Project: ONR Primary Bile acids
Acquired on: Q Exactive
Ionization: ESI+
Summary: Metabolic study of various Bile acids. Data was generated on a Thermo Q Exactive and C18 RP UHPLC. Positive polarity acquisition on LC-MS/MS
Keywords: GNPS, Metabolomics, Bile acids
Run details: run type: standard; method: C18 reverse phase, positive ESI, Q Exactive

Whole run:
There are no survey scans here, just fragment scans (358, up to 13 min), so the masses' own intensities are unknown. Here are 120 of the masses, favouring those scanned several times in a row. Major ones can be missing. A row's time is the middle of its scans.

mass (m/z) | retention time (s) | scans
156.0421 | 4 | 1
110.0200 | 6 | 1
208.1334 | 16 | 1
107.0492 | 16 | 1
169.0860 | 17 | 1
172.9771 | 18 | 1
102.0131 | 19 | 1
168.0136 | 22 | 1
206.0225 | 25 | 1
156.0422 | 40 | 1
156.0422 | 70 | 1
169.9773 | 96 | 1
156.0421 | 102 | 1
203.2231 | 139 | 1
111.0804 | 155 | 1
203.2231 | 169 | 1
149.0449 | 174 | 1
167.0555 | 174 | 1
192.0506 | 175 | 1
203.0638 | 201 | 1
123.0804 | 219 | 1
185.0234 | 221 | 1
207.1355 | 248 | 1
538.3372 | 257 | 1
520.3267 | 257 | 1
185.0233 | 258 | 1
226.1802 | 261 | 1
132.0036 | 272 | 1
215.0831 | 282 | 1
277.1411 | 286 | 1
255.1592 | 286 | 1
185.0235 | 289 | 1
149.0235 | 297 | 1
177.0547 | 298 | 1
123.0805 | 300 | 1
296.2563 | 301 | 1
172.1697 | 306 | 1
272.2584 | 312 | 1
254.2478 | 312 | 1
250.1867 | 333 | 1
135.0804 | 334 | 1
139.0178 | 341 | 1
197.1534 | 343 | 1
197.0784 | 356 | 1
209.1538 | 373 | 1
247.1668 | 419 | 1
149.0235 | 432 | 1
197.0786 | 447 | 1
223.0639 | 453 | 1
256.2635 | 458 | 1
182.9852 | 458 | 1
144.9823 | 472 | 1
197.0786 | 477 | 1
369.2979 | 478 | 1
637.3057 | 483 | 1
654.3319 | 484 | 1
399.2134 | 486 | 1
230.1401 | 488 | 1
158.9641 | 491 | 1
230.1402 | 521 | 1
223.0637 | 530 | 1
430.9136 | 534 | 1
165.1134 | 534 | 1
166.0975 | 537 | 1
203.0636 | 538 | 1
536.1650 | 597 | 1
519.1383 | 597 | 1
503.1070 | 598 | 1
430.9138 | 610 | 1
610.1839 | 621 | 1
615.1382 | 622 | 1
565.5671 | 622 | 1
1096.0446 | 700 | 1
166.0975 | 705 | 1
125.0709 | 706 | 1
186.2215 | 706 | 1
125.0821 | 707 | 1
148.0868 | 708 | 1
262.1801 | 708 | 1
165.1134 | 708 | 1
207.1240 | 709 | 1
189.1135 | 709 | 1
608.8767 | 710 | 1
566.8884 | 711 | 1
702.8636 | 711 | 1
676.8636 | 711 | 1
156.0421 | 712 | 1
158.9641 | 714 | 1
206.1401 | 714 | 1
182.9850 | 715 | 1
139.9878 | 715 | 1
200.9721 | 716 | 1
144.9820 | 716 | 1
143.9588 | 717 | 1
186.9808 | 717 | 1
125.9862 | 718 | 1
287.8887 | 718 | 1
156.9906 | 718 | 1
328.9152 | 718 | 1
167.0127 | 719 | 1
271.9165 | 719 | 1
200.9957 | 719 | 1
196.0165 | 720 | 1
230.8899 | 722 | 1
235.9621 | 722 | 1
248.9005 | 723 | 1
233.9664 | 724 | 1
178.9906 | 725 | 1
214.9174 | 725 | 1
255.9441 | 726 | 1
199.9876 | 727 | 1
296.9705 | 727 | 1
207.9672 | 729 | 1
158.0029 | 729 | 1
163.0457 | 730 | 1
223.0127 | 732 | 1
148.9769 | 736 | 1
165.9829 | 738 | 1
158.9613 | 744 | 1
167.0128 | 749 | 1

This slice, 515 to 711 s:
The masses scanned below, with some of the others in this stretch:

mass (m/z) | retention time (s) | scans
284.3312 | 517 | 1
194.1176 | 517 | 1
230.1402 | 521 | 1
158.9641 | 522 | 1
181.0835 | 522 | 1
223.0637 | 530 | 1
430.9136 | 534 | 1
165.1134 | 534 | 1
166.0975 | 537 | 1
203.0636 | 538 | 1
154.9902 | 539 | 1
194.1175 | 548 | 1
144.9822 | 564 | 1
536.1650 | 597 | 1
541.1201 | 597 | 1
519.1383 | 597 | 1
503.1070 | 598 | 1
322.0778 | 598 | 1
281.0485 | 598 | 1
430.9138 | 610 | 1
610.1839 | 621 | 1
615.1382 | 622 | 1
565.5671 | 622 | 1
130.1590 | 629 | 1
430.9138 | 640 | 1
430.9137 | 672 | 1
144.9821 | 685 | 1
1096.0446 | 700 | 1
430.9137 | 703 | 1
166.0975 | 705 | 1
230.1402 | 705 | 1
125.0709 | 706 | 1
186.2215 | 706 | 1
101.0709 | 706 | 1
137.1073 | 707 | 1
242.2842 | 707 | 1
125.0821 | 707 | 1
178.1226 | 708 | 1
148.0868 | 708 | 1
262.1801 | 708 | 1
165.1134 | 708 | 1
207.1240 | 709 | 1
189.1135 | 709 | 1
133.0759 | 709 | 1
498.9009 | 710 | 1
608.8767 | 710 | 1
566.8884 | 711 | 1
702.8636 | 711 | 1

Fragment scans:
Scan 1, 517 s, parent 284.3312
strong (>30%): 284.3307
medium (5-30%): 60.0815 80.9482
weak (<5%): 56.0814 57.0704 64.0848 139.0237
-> Ion formula C19H42N+; adduct and structure open.

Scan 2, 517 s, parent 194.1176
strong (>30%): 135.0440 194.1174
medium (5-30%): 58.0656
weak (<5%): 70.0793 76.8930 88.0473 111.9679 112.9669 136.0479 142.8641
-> Peaks explained: 135.0440 C8H7O2+, 58.0656 C3H8N+. Tentatively (4-carboxyphenyl)methyl-trimethylazanium, C[N+](C)(C)Cc1ccc(C(=O)O)cc1 (C11H16NO2, [M]+).
Chance of each structure for C11H16NO2 [M]+: (4-carboxyphenyl)methyl-trimethylazanium, C[N+](C)(C)Cc1ccc(C(=O)O)cc1 57%; (3-carboxyphenyl)methyl-trimethylazanium, C[N+](C)(C)Cc1cccc(C(=O)O)c1 6%; something else 37%

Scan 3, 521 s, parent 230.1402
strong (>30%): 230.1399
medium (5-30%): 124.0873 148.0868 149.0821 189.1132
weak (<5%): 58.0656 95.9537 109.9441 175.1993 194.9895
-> Ion formula C12H16N5+; adduct and structure open. A better scan would help confirm this.

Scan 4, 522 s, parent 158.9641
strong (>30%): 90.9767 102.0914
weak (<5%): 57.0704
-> Likely salt cluster ion.

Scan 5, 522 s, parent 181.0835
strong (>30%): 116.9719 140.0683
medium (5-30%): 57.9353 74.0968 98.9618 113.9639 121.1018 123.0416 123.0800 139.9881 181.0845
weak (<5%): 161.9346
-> Best ion formula, uncertain: C8H14NaO3+. This spectrum alone may not be enough to confirm it. Some main peaks are unassigned, so the spectrum may be mixed.

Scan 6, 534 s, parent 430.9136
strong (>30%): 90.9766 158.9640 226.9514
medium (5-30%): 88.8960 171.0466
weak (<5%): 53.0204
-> Likely salt cluster ion.

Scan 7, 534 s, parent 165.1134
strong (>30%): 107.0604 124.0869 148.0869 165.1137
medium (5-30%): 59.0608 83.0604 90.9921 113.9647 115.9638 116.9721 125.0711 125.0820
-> Fragments: 148.0869 C8H10N3+, 125.0820 C5H9N4+, 124.0869 C6H10N3+, 107.0604 C6H7N2+, 83.0604 C4H7N2+, 59.0608 C2H7N2+. Ion formula C8H13N4+; adduct and structure open.

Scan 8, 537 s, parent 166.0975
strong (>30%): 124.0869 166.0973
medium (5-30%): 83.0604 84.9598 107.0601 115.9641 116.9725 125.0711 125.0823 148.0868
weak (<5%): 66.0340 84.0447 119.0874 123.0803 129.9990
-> C8H12N3O+; most likely C8H11N3O as [M+H]+. No structure assigned.

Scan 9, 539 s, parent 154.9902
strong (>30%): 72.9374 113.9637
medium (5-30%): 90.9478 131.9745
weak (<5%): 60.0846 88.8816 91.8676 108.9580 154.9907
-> Likely inorganic or metal-containing ion.

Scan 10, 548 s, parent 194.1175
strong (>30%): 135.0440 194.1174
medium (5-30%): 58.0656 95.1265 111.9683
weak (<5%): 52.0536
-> Assigned product ions: 135.0440 C8H7O2+, 58.0656 C3H8N+. Tentatively (4-carboxyphenyl)methyl-trimethylazanium, C[N+](C)(C)Cc1ccc(C(=O)O)cc1 (C11H16NO2, [M]+).
Chance of each structure for C11H16NO2 [M]+: (4-carboxyphenyl)methyl-trimethylazanium, C[N+](C)(C)Cc1ccc(C(=O)O)cc1 57%; (3-carboxyphenyl)methyl-trimethylazanium, C[N+](C)(C)Cc1cccc(C(=O)O)c1 6%; something else 37%

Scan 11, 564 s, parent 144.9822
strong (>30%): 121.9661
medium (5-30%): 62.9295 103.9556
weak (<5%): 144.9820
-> Likely inorganic or metal-containing ion.

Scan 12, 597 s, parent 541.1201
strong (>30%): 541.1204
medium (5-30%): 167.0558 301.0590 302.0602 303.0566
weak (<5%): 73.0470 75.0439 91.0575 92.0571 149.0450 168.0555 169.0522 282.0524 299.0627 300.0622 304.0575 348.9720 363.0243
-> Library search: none. No confident formula.

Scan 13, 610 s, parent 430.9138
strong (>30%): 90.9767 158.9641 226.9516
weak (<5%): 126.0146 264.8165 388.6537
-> Likely salt cluster ion.

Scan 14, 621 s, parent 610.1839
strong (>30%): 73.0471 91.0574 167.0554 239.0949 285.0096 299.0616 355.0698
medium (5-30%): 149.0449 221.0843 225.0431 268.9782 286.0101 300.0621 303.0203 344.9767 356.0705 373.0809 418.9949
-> Likely siloxane background ion.

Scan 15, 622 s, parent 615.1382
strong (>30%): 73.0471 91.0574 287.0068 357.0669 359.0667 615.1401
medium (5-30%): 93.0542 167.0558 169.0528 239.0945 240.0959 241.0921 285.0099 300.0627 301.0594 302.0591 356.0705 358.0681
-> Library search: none. No confident formula.

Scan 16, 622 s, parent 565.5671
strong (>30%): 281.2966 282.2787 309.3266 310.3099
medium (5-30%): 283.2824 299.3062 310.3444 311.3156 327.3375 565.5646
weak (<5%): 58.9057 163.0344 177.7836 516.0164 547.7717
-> Fragments: 310.3099 C20H40NO+, 282.2787 C18H36NO+. [M+H]+ of C36H72N2O2; probably N-[2-(hexadecanoylamino)ethyl]octadecanamide, CCCCCCCCCCCCCCCCCC(=O)NCCNC(=O)CCCCCCCCCCCCCCC or a near isomer. Class: Fatty Acyls.

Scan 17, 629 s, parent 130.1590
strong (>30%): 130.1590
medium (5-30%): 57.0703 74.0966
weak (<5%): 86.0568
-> Assigned product ions: 74.0966 C4H12N+, 57.0703 C4H9+. Ion formula C8H20N+; adduct and structure open. Class: Organonitrogen compounds.

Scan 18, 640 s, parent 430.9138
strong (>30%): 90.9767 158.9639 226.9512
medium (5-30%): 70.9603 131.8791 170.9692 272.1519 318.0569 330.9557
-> Likely salt cluster ion.

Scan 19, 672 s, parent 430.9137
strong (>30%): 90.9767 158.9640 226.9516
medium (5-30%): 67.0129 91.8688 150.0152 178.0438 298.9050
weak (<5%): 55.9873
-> Likely salt cluster ion.

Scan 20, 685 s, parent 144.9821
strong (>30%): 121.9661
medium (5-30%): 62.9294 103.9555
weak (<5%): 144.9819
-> Likely inorganic or metal-containing ion.

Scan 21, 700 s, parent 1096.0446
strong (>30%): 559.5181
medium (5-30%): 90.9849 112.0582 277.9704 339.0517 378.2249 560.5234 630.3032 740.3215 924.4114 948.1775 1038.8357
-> Ion formula C68H136N4NaO4+; adduct and structure open. This ion alone may not settle the call. Some main peaks are unassigned, so the spectrum may be mixed.

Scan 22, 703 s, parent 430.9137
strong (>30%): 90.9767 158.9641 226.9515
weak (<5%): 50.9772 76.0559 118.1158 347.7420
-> Likely salt cluster ion.

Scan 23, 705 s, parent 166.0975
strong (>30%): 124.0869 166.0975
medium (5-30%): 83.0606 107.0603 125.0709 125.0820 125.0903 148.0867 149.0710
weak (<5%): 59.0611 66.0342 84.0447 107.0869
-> Assigned product ions: 148.0867 C8H10N3+, 125.0709 C6H9N2O+, 124.0869 C6H10N3+, 107.0603 C6H7N2+. C8H12N3O+; most likely C8H11N3O as [M+H]+. No structure assigned.
Chance of each structure for C8H11N3O [M+H]+: N-(2,5-dimethylpyrimidin-4-yl)acetamide, CC(=O)Nc1nc(C)ncc1C (in silico) 9%; CC(=O)Nc1cnc(C)nc1C (in silico) 4%; CC(=O)Nc1nc(C)cnc1C (in silico) 4%; something else 83%

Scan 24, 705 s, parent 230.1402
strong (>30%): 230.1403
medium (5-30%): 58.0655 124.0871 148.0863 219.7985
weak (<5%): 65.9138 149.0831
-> Ion formula C12H16N5+; adduct and structure open. A better scan would help confirm this.

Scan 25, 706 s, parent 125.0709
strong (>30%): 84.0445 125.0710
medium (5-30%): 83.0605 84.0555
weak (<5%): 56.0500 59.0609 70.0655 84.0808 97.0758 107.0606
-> Peaks explained: 107.0606 C6H7N2+, 84.0445 C4H6NO+, 83.0605 C4H7N2+. Ion formula C6H9N2O+; adduct and structure open. Class: Diazines.

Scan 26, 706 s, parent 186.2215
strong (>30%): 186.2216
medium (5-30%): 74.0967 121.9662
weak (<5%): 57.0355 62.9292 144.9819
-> Best ion formula, uncertain: C12H28N+.

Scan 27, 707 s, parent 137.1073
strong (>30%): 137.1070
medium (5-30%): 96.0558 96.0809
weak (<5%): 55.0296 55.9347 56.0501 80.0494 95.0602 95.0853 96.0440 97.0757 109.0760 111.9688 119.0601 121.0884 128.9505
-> Assigned ions: 109.0760 C6H9N2+, 97.0757 C5H9N2+, 96.0809 C6H10N+, 95.0602 C5H7N2+, 80.0494 C5H6N+, 56.0501 C3H6N+. Ion formula C8H13N2+; adduct and structure open.

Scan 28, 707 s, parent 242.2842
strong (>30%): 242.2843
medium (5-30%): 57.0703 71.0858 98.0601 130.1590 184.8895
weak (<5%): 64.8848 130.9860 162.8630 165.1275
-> Ion formula C16H36N+; adduct and structure open. A better scan would help confirm this.

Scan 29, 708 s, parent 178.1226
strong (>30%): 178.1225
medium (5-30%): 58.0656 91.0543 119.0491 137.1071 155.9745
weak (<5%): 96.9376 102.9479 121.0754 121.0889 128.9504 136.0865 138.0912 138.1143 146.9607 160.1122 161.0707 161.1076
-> Fragments: 119.0491 C8H7O+, 58.0656 C3H8N+. C11H16NO+; most likely C11H16NO as [M]+. No structure assigned.
Chance of each structure for C11H16NO [M]+: trimethyl(phenacyl)azanium, C[N+](C)(C)CC(=O)c1ccccc1 15%; (2-formylphenyl)methyl-trimethylazanium, C[N+](C)(C)Cc1ccccc1C=O 13%; (4-formylphenyl)methyl-trimethylazanium, C[N+](C)(C)Cc1ccc(C=O)cc1 4%; something else 68%

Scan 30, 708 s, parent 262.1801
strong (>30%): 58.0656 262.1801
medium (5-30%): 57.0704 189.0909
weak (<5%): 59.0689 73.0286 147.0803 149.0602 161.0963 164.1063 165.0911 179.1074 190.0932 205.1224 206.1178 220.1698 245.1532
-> Fragment formulas: 245.1532 C16H21O2+, 206.1178 C12H16NO2+, 189.0909 C12H13O2+, 73.0286 C3H5O2+, 58.0656 C3H8N+, 57.0704 C4H9+. Ion formula C16H24NO2+; adduct and structure open.

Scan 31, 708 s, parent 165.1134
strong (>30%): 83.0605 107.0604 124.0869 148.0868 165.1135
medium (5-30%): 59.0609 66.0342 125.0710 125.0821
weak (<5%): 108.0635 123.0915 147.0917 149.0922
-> Peaks explained: 148.0868 C8H10N3+, 124.0869 C6H10N3+, 107.0604 C6H7N2+. Ion formula C8H13N4+; adduct and structure open.

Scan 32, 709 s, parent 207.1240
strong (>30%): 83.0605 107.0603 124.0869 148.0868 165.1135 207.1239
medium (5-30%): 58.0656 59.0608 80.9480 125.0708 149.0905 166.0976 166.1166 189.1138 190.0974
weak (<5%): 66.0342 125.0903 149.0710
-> C10H15N4O+; most likely C10H14N4O as [M+H]+. No structure assigned.

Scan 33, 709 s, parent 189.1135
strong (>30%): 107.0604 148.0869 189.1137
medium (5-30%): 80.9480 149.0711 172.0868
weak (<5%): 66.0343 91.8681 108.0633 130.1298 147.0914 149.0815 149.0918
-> Elutes with scan 32, and together they fit one molecule, C10H14N4O, as [M+H]+ there and [M+H-H2O]+ here. That would make the ion C10H13N4+.

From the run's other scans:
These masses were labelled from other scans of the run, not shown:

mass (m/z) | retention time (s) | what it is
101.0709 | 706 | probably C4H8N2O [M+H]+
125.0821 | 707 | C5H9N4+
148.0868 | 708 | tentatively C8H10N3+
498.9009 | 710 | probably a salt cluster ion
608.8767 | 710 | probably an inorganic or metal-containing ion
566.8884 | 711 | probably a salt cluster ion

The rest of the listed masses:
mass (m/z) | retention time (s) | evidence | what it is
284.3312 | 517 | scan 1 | probably C19H42N+
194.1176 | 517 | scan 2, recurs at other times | tentatively (4-carboxyphenyl)methyl-trimethylazanium, C11H16NO2 [M]+, usually a lab contaminant (perhaps background, or a peak's tail)
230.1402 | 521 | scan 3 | probably C12H16N5+
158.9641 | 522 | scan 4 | probably a salt cluster ion
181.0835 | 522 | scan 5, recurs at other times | tentatively C8H14NaO3+ (the spectrum may be mixed) (perhaps background, or a peak's tail)
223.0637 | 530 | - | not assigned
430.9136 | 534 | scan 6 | probably a salt cluster ion
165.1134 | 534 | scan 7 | C8H13N4+
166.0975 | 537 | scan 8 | probably C8H11N3O [M+H]+
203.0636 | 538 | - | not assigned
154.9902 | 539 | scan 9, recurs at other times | probably an inorganic or metal-containing ion (perhaps background, or a peak's tail)
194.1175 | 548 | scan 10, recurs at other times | tentatively (4-carboxyphenyl)methyl-trimethylazanium, C11H16NO2 [M]+, usually a lab contaminant (perhaps background, or a peak's tail)
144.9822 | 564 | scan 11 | probably an inorganic or metal-containing ion
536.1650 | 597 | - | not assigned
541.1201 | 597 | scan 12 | not assigned
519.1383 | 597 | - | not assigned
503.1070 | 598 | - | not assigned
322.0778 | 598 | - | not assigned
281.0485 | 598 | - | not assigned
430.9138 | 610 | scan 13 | probably a salt cluster ion
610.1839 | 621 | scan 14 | probably a siloxane background ion
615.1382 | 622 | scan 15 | not assigned
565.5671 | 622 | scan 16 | likely N-[2-(hexadecanoylamino)ethyl]octadecanamide or an isomer, C36H72N2O2 [M+H]+, usually a lab contaminant
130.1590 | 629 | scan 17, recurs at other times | C8H20N+ (perhaps background, or a peak's tail)
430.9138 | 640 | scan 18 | probably a salt cluster ion
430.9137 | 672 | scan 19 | probably a salt cluster ion
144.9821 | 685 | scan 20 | probably an inorganic or metal-containing ion
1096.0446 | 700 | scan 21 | probably C68H136N4NaO4+ (the spectrum may be mixed)
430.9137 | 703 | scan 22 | probably a salt cluster ion
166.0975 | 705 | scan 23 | probably C8H11N3O [M+H]+
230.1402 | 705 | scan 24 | probably C12H16N5+
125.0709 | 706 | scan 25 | C6H9N2O+
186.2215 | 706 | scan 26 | tentatively C12H28N+
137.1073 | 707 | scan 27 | C8H13N2+
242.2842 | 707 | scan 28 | probably C16H36N+
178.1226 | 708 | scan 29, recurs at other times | probably C11H16NO [M]+ (perhaps background, or a peak's tail)
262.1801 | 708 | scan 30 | C16H24NO2+
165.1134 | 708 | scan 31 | C8H13N4+
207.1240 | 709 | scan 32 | probably C10H14N4O [M+H]+
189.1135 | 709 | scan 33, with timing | probably [M+H-H2O]+ of the molecule that gives 207.1240 (C10H14N4O)
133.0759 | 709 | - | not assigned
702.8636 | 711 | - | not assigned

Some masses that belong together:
- At 709 s, 2 masses probably come from one molecule, C10H14N4O: 207.1240 [M+H]+ and 189.1135 [M+H-H2O]+.